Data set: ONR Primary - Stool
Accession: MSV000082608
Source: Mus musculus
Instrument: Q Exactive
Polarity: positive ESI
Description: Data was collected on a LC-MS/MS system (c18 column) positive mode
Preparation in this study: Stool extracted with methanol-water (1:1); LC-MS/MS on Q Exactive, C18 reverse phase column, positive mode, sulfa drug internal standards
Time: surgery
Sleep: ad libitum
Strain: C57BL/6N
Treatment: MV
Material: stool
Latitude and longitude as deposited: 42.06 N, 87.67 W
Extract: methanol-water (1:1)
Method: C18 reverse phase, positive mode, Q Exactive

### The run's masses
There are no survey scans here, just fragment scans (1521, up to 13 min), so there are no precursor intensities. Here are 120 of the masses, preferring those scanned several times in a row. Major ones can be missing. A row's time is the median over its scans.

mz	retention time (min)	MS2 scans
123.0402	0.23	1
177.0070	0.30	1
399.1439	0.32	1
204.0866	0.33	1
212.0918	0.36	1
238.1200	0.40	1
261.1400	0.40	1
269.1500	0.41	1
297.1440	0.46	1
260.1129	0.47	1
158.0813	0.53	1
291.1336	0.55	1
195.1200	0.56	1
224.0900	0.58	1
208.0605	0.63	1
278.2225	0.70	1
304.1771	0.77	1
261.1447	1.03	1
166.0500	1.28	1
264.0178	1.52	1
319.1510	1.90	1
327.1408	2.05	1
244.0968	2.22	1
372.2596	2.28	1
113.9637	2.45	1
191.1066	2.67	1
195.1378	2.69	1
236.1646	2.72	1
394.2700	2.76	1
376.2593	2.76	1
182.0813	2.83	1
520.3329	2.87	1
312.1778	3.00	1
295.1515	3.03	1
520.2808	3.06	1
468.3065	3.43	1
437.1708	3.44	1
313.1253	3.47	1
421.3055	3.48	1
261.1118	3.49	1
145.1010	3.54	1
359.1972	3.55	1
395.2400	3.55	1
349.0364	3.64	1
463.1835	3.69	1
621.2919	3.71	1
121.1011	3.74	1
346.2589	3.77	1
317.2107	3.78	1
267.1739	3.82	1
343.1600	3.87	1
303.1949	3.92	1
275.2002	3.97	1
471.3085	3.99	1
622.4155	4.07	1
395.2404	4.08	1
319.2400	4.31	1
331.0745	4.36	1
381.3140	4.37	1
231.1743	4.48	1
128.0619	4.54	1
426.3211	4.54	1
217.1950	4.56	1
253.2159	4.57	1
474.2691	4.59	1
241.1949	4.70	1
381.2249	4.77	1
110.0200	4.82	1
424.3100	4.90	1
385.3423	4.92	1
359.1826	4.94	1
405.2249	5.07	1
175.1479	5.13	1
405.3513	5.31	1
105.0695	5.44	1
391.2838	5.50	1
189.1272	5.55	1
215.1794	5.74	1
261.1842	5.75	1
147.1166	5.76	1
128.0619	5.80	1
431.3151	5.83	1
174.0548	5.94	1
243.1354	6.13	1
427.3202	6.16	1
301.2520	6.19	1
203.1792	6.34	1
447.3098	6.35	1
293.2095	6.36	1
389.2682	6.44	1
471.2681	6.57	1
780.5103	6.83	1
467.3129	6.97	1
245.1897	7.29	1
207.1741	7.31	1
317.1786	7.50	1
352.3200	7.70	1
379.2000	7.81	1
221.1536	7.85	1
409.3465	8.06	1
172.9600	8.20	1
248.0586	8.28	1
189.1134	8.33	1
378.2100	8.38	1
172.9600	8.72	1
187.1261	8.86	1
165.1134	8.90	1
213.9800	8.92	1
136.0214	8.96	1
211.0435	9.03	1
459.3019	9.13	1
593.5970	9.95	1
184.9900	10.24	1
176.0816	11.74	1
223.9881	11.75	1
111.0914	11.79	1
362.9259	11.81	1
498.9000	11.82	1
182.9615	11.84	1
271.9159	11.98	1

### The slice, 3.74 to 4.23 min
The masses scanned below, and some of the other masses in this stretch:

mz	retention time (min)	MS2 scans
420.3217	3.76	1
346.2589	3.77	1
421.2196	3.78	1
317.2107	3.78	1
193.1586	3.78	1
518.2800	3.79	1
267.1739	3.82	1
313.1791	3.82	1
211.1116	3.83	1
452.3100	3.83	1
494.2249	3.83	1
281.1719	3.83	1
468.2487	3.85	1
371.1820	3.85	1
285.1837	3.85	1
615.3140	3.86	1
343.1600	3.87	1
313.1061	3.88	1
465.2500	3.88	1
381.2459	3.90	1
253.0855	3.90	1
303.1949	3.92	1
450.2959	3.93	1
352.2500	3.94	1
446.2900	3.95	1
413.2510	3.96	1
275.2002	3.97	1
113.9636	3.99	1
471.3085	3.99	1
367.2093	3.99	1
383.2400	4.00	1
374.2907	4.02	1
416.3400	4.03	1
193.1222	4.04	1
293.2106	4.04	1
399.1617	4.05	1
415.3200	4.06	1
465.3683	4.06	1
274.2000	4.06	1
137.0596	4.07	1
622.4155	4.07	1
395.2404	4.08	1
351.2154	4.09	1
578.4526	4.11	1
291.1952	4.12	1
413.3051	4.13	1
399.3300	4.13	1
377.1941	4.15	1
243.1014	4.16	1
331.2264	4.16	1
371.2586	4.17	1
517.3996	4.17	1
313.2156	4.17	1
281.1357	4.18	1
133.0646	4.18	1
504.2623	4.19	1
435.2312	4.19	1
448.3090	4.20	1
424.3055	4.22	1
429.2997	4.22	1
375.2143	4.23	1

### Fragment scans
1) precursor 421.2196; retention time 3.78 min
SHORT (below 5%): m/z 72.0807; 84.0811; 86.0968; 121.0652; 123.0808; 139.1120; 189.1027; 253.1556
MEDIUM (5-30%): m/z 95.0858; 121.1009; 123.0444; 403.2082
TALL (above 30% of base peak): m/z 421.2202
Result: Mass differences fit H2O to 403.2082. By mass alone: 139.1120 C9H15O+, 123.0808 C8H11O+, 123.0444 C7H7O2+, 121.1009 C9H13+, 121.0652 C8H9O+, 95.0858 C7H11+, 86.0968 C5H12N+, 84.0811 C5H10N+, 72.0807 C4H10N+. Possible markers: 84.0811 (lysine or pipecolate immonium).

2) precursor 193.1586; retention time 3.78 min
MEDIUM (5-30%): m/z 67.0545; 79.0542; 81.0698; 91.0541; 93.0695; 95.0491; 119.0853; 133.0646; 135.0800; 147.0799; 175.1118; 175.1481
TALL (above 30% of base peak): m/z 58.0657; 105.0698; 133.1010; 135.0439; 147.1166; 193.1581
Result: Composition C13H21O+; not identified further. Confidence 0.99.
Assigned peaks:
- 193.1581 precursor
- 175.1481 C13H19+ (H2O lost)
- 147.1166 C11H15+ (C2H6O lost)
- 135.0800 C9H11O+ (C4H10 lost)
- 133.1010 C10H13+ (C3H8O lost)
- 119.0853 C9H11+ (C4H10O lost)
- 105.0698 C8H9+ (C5H12O lost)
- 95.0491 C6H7O+ (C7H14 lost)
- 93.0695 C7H9+ (C6H12O lost)
- 91.0541 C7H7+ (C6H14O lost)
- 81.0698 C6H9+ (C7H12O lost)
- 79.0542 C6H7+ (C7H14O lost)
- 67.0545 C5H7+ (C8H14O lost)

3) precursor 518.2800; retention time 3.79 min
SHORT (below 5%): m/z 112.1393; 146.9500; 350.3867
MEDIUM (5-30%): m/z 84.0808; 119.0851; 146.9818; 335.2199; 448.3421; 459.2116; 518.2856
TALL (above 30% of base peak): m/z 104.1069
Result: By mass alone: 119.0851 C9H11+, 104.1069 C5H14NO+, 84.0808 C5H10N+. Possible markers: 104.1069 (choline).

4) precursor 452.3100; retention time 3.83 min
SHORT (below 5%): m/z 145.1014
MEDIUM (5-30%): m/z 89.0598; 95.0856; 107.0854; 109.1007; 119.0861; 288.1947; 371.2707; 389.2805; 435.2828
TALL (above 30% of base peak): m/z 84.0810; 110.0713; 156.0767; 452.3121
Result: Mass differences fit NH3 to 435.2828. Candidate ion formulas, none certain: C24H42N3O5+, score 0.72; C22H43N3NaO5+, score 0.21. Top candidate: [M+H]+ of C24H41N3O5. Under C24H42N3O5+: peaks explained: 389.2805 C23H37N2O3+, 288.1947 C18H26NO2+, 156.0767 C6H10N3O2+, 145.1014 C11H13+, 119.0861 C9H11+, 110.0713 C5H8N3+, 109.1007 C8H13+, 107.0854 C8H11+, 95.0856 C7H11+, 84.0810 C5H10N+.

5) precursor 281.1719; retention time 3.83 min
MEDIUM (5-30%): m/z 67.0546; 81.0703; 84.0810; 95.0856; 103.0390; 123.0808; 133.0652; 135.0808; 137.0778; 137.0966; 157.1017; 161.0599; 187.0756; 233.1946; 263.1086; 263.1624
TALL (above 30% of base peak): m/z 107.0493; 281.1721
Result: Mass differences fit H2O to 263.1624. By mass alone: 103.0390 C4H7O3+, 95.0856 C7H11+, 84.0810 C5H10N+, 81.0703 C6H9+, 67.0546 C5H7+. Possible markers: 84.0810 (lysine or pipecolate immonium).

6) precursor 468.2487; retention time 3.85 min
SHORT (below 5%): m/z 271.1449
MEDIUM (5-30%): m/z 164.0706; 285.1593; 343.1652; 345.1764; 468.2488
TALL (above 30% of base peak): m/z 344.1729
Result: Candidate ion formulas, none certain: C26H34N3O5+, score 0.82. Top candidate: [M+H]+ of C26H33N3O5. Under C26H34N3O5+: fragments: 343.1652 C19H23N2O4+, 285.1593 C17H21N2O2+, 271.1449 C16H19N2O2+, 164.0706 C9H10NO2+.

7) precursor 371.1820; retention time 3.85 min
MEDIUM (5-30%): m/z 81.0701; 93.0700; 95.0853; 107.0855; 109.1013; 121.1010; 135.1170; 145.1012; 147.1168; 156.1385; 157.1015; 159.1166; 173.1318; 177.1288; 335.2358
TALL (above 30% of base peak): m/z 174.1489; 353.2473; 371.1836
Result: Tentative composition C20H28NaO5+. Confidence 0.69.
Assigned peaks:
- 371.1836 precursor
- 173.1318 C13H17+ (C7H11NaO5 lost)
- 159.1166 C12H15+
- 157.1015 C12H13+
- 147.1168 C11H15+
- 145.1012 C11H13+
- 135.1170 C10H15+
- 121.1010 C9H13+
- 109.1013 C8H13+
- 107.0855 C8H11+
- 95.0853 C7H11+
- 93.0700 C7H9+
- 81.0701 C6H9+

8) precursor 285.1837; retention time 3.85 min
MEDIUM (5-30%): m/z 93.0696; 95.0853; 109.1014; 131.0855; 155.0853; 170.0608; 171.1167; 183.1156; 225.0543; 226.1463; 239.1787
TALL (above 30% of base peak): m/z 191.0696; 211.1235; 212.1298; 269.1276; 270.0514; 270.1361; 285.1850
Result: Composition C19H25O2+; not identified further. A better scan would help confirm this.

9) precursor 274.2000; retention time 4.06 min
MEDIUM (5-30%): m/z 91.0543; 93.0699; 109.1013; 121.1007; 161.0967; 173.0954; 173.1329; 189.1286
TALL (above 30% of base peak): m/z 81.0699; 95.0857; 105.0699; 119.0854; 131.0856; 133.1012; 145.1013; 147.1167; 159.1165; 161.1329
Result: Tentative composition C14H28NO4+. Confidence 0.78.
Assigned peaks:
- 173.1329 C13H17+
- 161.1329 C12H17+
- 161.0967 C11H13O+
- 159.1165 C12H15+
- 147.1167 C11H15+
- 145.1013 C11H13+
- 133.1012 C10H13+
- 131.0856 C10H11+
- 121.1007 C9H13+
- 119.0854 C9H11+
- 109.1013 C8H13+ (C6H15NO4 lost)
- 105.0699 C8H9+
- 95.0857 C7H11+ (C7H17NO4 lost)
- 93.0699 C7H9+
- 91.0543 C7H7+
- 81.0699 C6H9+ (C8H19NO4 lost)

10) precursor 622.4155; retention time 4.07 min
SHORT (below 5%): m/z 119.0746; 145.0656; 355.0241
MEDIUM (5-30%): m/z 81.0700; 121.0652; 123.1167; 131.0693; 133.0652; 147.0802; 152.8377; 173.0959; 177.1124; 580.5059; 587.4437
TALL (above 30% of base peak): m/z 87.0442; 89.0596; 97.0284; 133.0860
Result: Candidate ion formulas, none certain: C31H60NO11+, score 0.59. Under C31H60NO11+: fragment formulas: 177.1124 C8H17O4+, 173.0959 C12H13O+, 147.0802 C10H11O+, 145.0656 C10H9O+, 133.0860 C6H13O3+, 133.0652 C9H9O+, 131.0693 C6H11O3+, 123.1167 C9H15+, 121.0652 C8H9O+, 97.0284 C5H5O2+, 89.0596 C4H9O2+, 87.0442 C4H7O2+, 81.0700 C6H9+.

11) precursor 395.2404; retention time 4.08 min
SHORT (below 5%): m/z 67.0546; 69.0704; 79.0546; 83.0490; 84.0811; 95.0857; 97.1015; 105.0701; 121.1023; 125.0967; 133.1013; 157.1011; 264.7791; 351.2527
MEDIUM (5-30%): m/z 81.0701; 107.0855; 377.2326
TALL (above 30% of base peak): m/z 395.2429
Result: By mass alone: 157.1011 C12H13+, 133.1013 C10H13+, 125.0967 C8H13O+, 107.0855 C8H11+, 105.0701 C8H9+, 97.1015 C7H13+, 95.0857 C7H11+, 84.0811 C5H10N+, 83.0490 C5H7O+, 81.0701 C6H9+, 79.0546 C6H7+, 69.0704 C5H9+, 67.0546 C5H7+. Possible markers: 84.0811 (lysine or pipecolate immonium).

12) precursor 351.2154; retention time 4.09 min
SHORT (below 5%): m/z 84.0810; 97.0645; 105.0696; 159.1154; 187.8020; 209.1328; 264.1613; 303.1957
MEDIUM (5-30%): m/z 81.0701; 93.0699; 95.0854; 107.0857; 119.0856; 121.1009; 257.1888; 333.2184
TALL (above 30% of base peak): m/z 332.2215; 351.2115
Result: By mass alone: 121.1009 C9H13+, 119.0856 C9H11+, 107.0857 C8H11+, 105.0696 C8H9+, 97.0645 C6H9O+, 95.0854 C7H11+, 93.0699 C7H9+, 84.0810 C5H10N+, 81.0701 C6H9+.

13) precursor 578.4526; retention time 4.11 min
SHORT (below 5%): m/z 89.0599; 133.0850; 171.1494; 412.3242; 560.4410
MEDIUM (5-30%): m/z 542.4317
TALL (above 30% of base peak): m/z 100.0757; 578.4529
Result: Likely formula C33H59N3O5 ([M+H]+, ion C33H60N3O5+). Confidence 0.97.
Assigned peaks:
- 578.4529 precursor
- 560.4410 C33H58N3O4+ (H2O lost)
- 542.4317 C33H56N3O3+ (2 H2O lost)
- 171.1494 C9H19N2O+
- 100.0757 C5H10NO+
Ranked candidates for C33H59N3O5 [M+H]+:
- CC(=O)NCCCCNCCCNC(=O)CCC(C)C1CCC2C3C(O)C(O)C4CC(O)CCC4(C)C3CCC12C: 25%
- N-acetyl-spermidine-CA, CC(=O)NCCCCNCCCNC(=O)CCC(C)C1CCC2C3C(O)CC4CC(O)CCC4(C)C3CC(O)C12C: 17%
- CC(=O)NCCCNCCCCNC(=O)CCC(C)C1CCC2C3C(O)CC4CC(O)CCC4(C)C3CC(O)C12C (in silico): 10%
- none of these: 48%

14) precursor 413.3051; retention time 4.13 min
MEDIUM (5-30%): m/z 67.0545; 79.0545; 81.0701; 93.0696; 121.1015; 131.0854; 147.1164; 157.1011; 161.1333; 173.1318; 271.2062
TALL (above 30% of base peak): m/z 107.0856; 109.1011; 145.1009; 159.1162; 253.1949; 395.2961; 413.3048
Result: Composition C27H41O3+; not identified further. Confidence 1.00. Class: Steroids and steroid derivatives.
Assigned peaks:
- 413.3048 precursor
- 271.2062 C19H27O+ (C8H14O2 lost)
- 253.1949 C19H25+ (C8H16O3 lost)
- 173.1318 C13H17+
- 161.1333 C12H17+
- 159.1162 C12H15+
- 157.1011 C12H13+
- 147.1164 C11H15+
- 145.1009 C11H13+
- 131.0854 C10H11+
- 121.1015 C9H13+
- 109.1011 C8H13+
- 107.0856 C8H11+
- 93.0696 C7H9+
- 81.0701 C6H9+
- 79.0545 C6H7+
- 67.0545 C5H7+

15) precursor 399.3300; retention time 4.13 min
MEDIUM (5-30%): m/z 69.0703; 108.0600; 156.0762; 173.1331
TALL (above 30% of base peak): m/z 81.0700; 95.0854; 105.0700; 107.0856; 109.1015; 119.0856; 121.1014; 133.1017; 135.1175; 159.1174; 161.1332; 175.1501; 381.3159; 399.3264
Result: By mass alone: 173.1331 C13H17+, 159.1174 C12H15+, 156.0762 C6H10N3O2+, 133.1017 C10H13+, 121.1014 C9H13+, 119.0856 C9H11+, 109.1015 C8H13+, 107.0856 C8H11+, 105.0700 C8H9+, 95.0854 C7H11+, 81.0700 C6H9+, 69.0703 C5H9+.

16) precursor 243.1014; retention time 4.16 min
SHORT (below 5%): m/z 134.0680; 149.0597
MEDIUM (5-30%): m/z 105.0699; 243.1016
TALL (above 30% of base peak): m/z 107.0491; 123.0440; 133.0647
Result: Putatively Equol (C15H14O3, [M+H]+): Oc1ccc(C2COc3cc(O)ccc3C2)cc1.
Assigned peaks:
- 243.1016 precursor
- 149.0597 C9H9O2+ (C6H6O lost)
- 133.0647 C9H9O+ (C6H6O2 lost)
- 123.0440 C7H7O2+ (C8H8O lost)
- 107.0491 C7H7O+ hydroxybenzyl
- 105.0699 C8H9+ (C7H6O3 lost)

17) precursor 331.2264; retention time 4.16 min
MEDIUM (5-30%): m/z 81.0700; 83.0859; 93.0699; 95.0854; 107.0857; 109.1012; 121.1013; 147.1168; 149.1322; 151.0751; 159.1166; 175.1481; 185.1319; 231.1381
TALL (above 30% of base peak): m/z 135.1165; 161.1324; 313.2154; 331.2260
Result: Level 3: related to the [M+H-H2O]+ ion of a known compound, CC(CC(=O)O)C1CCC2C3CC(O)C4CC(O)CCC4(C)C3CCC12C, with -C2H6 (-30.0470 Da). 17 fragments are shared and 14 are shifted. That gives C21H31O3+. The formula is firmer than the structure.
Assigned peaks:
- 331.2260 precursor
- 313.2154 C21H29O2+ (H2O lost)
- 231.1381 C15H19O2+ (C6H12O lost)
- 185.1319 C14H17+ (C7H14O3 lost)
- 175.1481 C13H19+ (C8H12O3 lost)
- 161.1324 C12H17+ (C9H14O3 lost)
- 159.1166 C12H15+ (C9H16O3 lost)
- 151.0751 C9H11O2+ (C12H20O lost)
- 149.1322 C11H17+ (C10H14O3 lost)
- 147.1168 C11H15+ (C10H16O3 lost)
- 135.1165 C10H15+ (C11H16O3 lost)
- 121.1013 C9H13+
- 109.1012 C8H13+
- 107.0857 C8H11+
- 95.0854 C7H11+

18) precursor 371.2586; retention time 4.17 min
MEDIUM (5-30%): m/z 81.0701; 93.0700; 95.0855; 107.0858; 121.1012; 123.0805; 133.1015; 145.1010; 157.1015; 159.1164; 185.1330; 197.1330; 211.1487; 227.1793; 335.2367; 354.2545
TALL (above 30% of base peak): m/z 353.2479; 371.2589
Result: Composition C24H35O3+; not identified further. Confidence 1.00. Class: Steroids and steroid derivatives. May be an in-source fragment.
Assigned peaks:
- 371.2589 precursor
- 354.2545 C24H34O2+•
- 353.2479 C24H33O2+ (H2O lost)
- 335.2367 C24H31O+ (2 H2O lost)
- 227.1793 C17H23+ (C7H12O3 lost)
- 211.1487 C16H19+ (C8H16O3 lost)
- 197.1330 C15H17+ (C9H18O3 lost)
- 185.1330 C14H17+ (C10H18O3 lost)
- 159.1164 C12H15+
- 157.1015 C12H13+
- 145.1010 C11H13+
- 133.1015 C10H13+
- 123.0805 C8H11O+
- 121.1012 C9H13+
- 107.0858 C8H11+
- 95.0855 C7H11+
- 93.0700 C7H9+
- 81.0701 C6H9+

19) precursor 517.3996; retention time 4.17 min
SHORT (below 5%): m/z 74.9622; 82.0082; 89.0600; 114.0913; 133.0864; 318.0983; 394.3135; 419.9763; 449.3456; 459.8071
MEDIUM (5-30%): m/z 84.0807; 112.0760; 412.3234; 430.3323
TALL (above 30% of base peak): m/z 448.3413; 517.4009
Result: Tentative composition C31H53N2O4+. May be an in-source fragment. Confidence 0.65.
Assigned peaks:
- 517.4009 precursor
- 448.3413 C27H46NO4+ (C4H7N lost)
- 430.3323 C27H44NO3+ (C4H9NO lost)
- 114.0913 C6H12NO+
- 112.0760 C6H10NO+
- 84.0807 C5H10N+

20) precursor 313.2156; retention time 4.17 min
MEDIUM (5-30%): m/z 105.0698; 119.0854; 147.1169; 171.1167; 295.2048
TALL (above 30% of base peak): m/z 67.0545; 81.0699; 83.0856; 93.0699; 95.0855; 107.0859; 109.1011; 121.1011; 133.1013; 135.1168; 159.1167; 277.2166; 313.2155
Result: Composition C21H29O2+; not identified further. Confidence 0.99.
Assigned peaks:
- 313.2155 precursor
- 295.2048 C21H27O+ (H2O lost)
- 171.1167 C13H15+ (C8H14O2 lost)
- 159.1167 C12H15+ (C9H14O2 lost)
- 147.1169 C11H15+ (C10H14O2 lost)
- 135.1168 C10H15+ (C11H14O2 lost)
- 133.1013 C10H13+ (C11H16O2 lost)
- 121.1011 C9H13+ (C12H16O2 lost)
- 119.0854 C9H11+ (C12H18O2 lost)
- 109.1011 C8H13+
- 107.0859 C8H11+
- 105.0698 C8H9+
- 95.0855 C7H11+
- 93.0699 C7H9+
- 83.0856 C6H11+
- 81.0699 C6H9+
- 67.0545 C5H7+

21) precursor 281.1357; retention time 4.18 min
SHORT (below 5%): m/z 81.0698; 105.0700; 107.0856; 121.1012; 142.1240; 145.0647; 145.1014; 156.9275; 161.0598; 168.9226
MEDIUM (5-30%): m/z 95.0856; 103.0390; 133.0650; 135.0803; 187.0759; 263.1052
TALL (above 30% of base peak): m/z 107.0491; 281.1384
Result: By mass alone: 145.1014 C11H13+, 121.1012 C9H13+, 107.0856 C8H11+, 105.0700 C8H9+, 103.0390 C4H7O3+, 95.0856 C7H11+, 81.0698 C6H9+.

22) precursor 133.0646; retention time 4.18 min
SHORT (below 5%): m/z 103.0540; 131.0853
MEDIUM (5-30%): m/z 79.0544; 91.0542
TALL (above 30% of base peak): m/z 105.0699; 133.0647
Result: Composition C9H9O+; not identified further. Confidence 1.00.
Assigned peaks:
- 133.0647 precursor
- 105.0699 C8H9+ (CO lost)
- 103.0540 C8H7+ (CH2O lost)
- 91.0542 C7H7+ (C2H2O lost)
- 79.0544 C6H7+ (C3H2O lost)

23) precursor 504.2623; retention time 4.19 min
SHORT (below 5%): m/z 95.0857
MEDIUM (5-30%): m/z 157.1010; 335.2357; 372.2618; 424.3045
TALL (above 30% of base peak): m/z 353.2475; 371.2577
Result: Likely formula C24H38O8S ([M+NH4]+, ion C24H42NO8S+). Much of the strong signal is not assigned to this ion.

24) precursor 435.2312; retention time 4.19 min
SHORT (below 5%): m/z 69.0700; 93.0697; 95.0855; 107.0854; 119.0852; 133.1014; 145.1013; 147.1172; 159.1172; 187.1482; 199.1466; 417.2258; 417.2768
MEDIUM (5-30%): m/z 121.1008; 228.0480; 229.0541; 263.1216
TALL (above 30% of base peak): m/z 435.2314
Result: By mass alone: 159.1172 C12H15+, 147.1172 C11H15+, 145.1013 C11H13+, 133.1014 C10H13+, 121.1008 C9H13+, 119.0852 C9H11+, 107.0854 C8H11+, 95.0855 C7H11+, 93.0697 C7H9+, 69.0700 C5H9+.

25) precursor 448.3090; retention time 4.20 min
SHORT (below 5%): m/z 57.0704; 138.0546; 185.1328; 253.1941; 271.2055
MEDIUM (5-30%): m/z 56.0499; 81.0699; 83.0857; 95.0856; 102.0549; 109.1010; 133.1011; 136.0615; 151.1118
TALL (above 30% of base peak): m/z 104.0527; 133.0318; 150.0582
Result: Candidate ion formulas, none certain: C23H46NO5S+, score 0.69. Top candidate: [M+H]+ of C23H45NO5S. Under C23H46NO5S+: assigned product ions: 185.1328 C14H17+, 151.1118 C10H15O+, 150.0582 C5H12NO2S+, 138.0546 C7H8NO2+, 133.1011 C10H13+, 133.0318 C5H9O2S+, 109.1010 C8H13+, 104.0527 C4H10NS+, 102.0549 C4H8NO2+, 95.0856 C7H11+, 83.0857 C6H11+, 81.0699 C6H9+, 57.0704 C4H9+, 56.0499 C3H6N+.

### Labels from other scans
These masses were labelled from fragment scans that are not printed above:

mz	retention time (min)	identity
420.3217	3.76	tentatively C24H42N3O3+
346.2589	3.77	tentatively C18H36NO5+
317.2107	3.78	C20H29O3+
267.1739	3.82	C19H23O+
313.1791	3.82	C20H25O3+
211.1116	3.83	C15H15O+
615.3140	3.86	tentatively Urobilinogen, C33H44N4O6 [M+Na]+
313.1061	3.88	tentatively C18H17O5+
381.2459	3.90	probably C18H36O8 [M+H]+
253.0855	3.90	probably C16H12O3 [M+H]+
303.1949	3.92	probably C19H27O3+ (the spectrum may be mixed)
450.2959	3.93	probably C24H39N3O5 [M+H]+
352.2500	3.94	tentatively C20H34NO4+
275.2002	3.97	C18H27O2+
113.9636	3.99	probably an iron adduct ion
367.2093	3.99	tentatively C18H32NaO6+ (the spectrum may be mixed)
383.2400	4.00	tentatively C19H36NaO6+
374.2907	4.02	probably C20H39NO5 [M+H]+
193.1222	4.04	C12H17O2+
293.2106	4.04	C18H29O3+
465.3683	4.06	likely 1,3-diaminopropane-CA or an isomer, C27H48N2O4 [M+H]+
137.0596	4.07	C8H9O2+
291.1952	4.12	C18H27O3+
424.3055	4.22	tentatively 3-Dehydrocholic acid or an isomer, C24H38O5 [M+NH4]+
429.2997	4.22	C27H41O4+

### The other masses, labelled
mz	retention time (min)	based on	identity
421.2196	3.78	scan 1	unassigned
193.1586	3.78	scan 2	C13H21O+
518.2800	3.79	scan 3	unassigned
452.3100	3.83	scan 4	unassigned
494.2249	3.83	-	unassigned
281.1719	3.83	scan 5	unassigned
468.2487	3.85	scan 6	unassigned
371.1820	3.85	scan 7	tentatively C20H28NaO5+
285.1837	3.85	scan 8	probably C19H25O2+
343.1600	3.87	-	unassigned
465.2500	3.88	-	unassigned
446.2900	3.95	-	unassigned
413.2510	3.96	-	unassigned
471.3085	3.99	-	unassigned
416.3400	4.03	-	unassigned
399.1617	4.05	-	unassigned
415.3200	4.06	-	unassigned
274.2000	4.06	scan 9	tentatively C14H28NO4+
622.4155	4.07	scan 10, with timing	probably [M+2Na-H]+ of the molecule that gives 578.4526 (C33H59N3O5)
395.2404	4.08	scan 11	unassigned
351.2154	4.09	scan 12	unassigned
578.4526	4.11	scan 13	probably C33H59N3O5 [M+H]+
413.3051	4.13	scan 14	C27H41O3+
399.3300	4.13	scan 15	unassigned
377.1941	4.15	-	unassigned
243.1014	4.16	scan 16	putatively Equol, C15H14O3 [M+H]+
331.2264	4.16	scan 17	C21H31O3+
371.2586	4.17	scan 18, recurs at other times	C24H35O3+ (perhaps background, or a peak's tail)
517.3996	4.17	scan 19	tentatively C31H53N2O4+
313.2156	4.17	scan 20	C21H29O2+
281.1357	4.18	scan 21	unassigned
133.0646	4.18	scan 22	C9H9O+
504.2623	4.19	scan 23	probably C24H38O8S [M+NH4]+ (the spectrum may be mixed)
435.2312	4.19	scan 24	unassigned
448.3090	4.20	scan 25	unassigned
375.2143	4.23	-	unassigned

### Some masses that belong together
- At 4.11 min, 2 masses probably come from one molecule, C33H59N3O5: 578.4526 [M+H]+ and 622.4155 [M+2Na-H]+.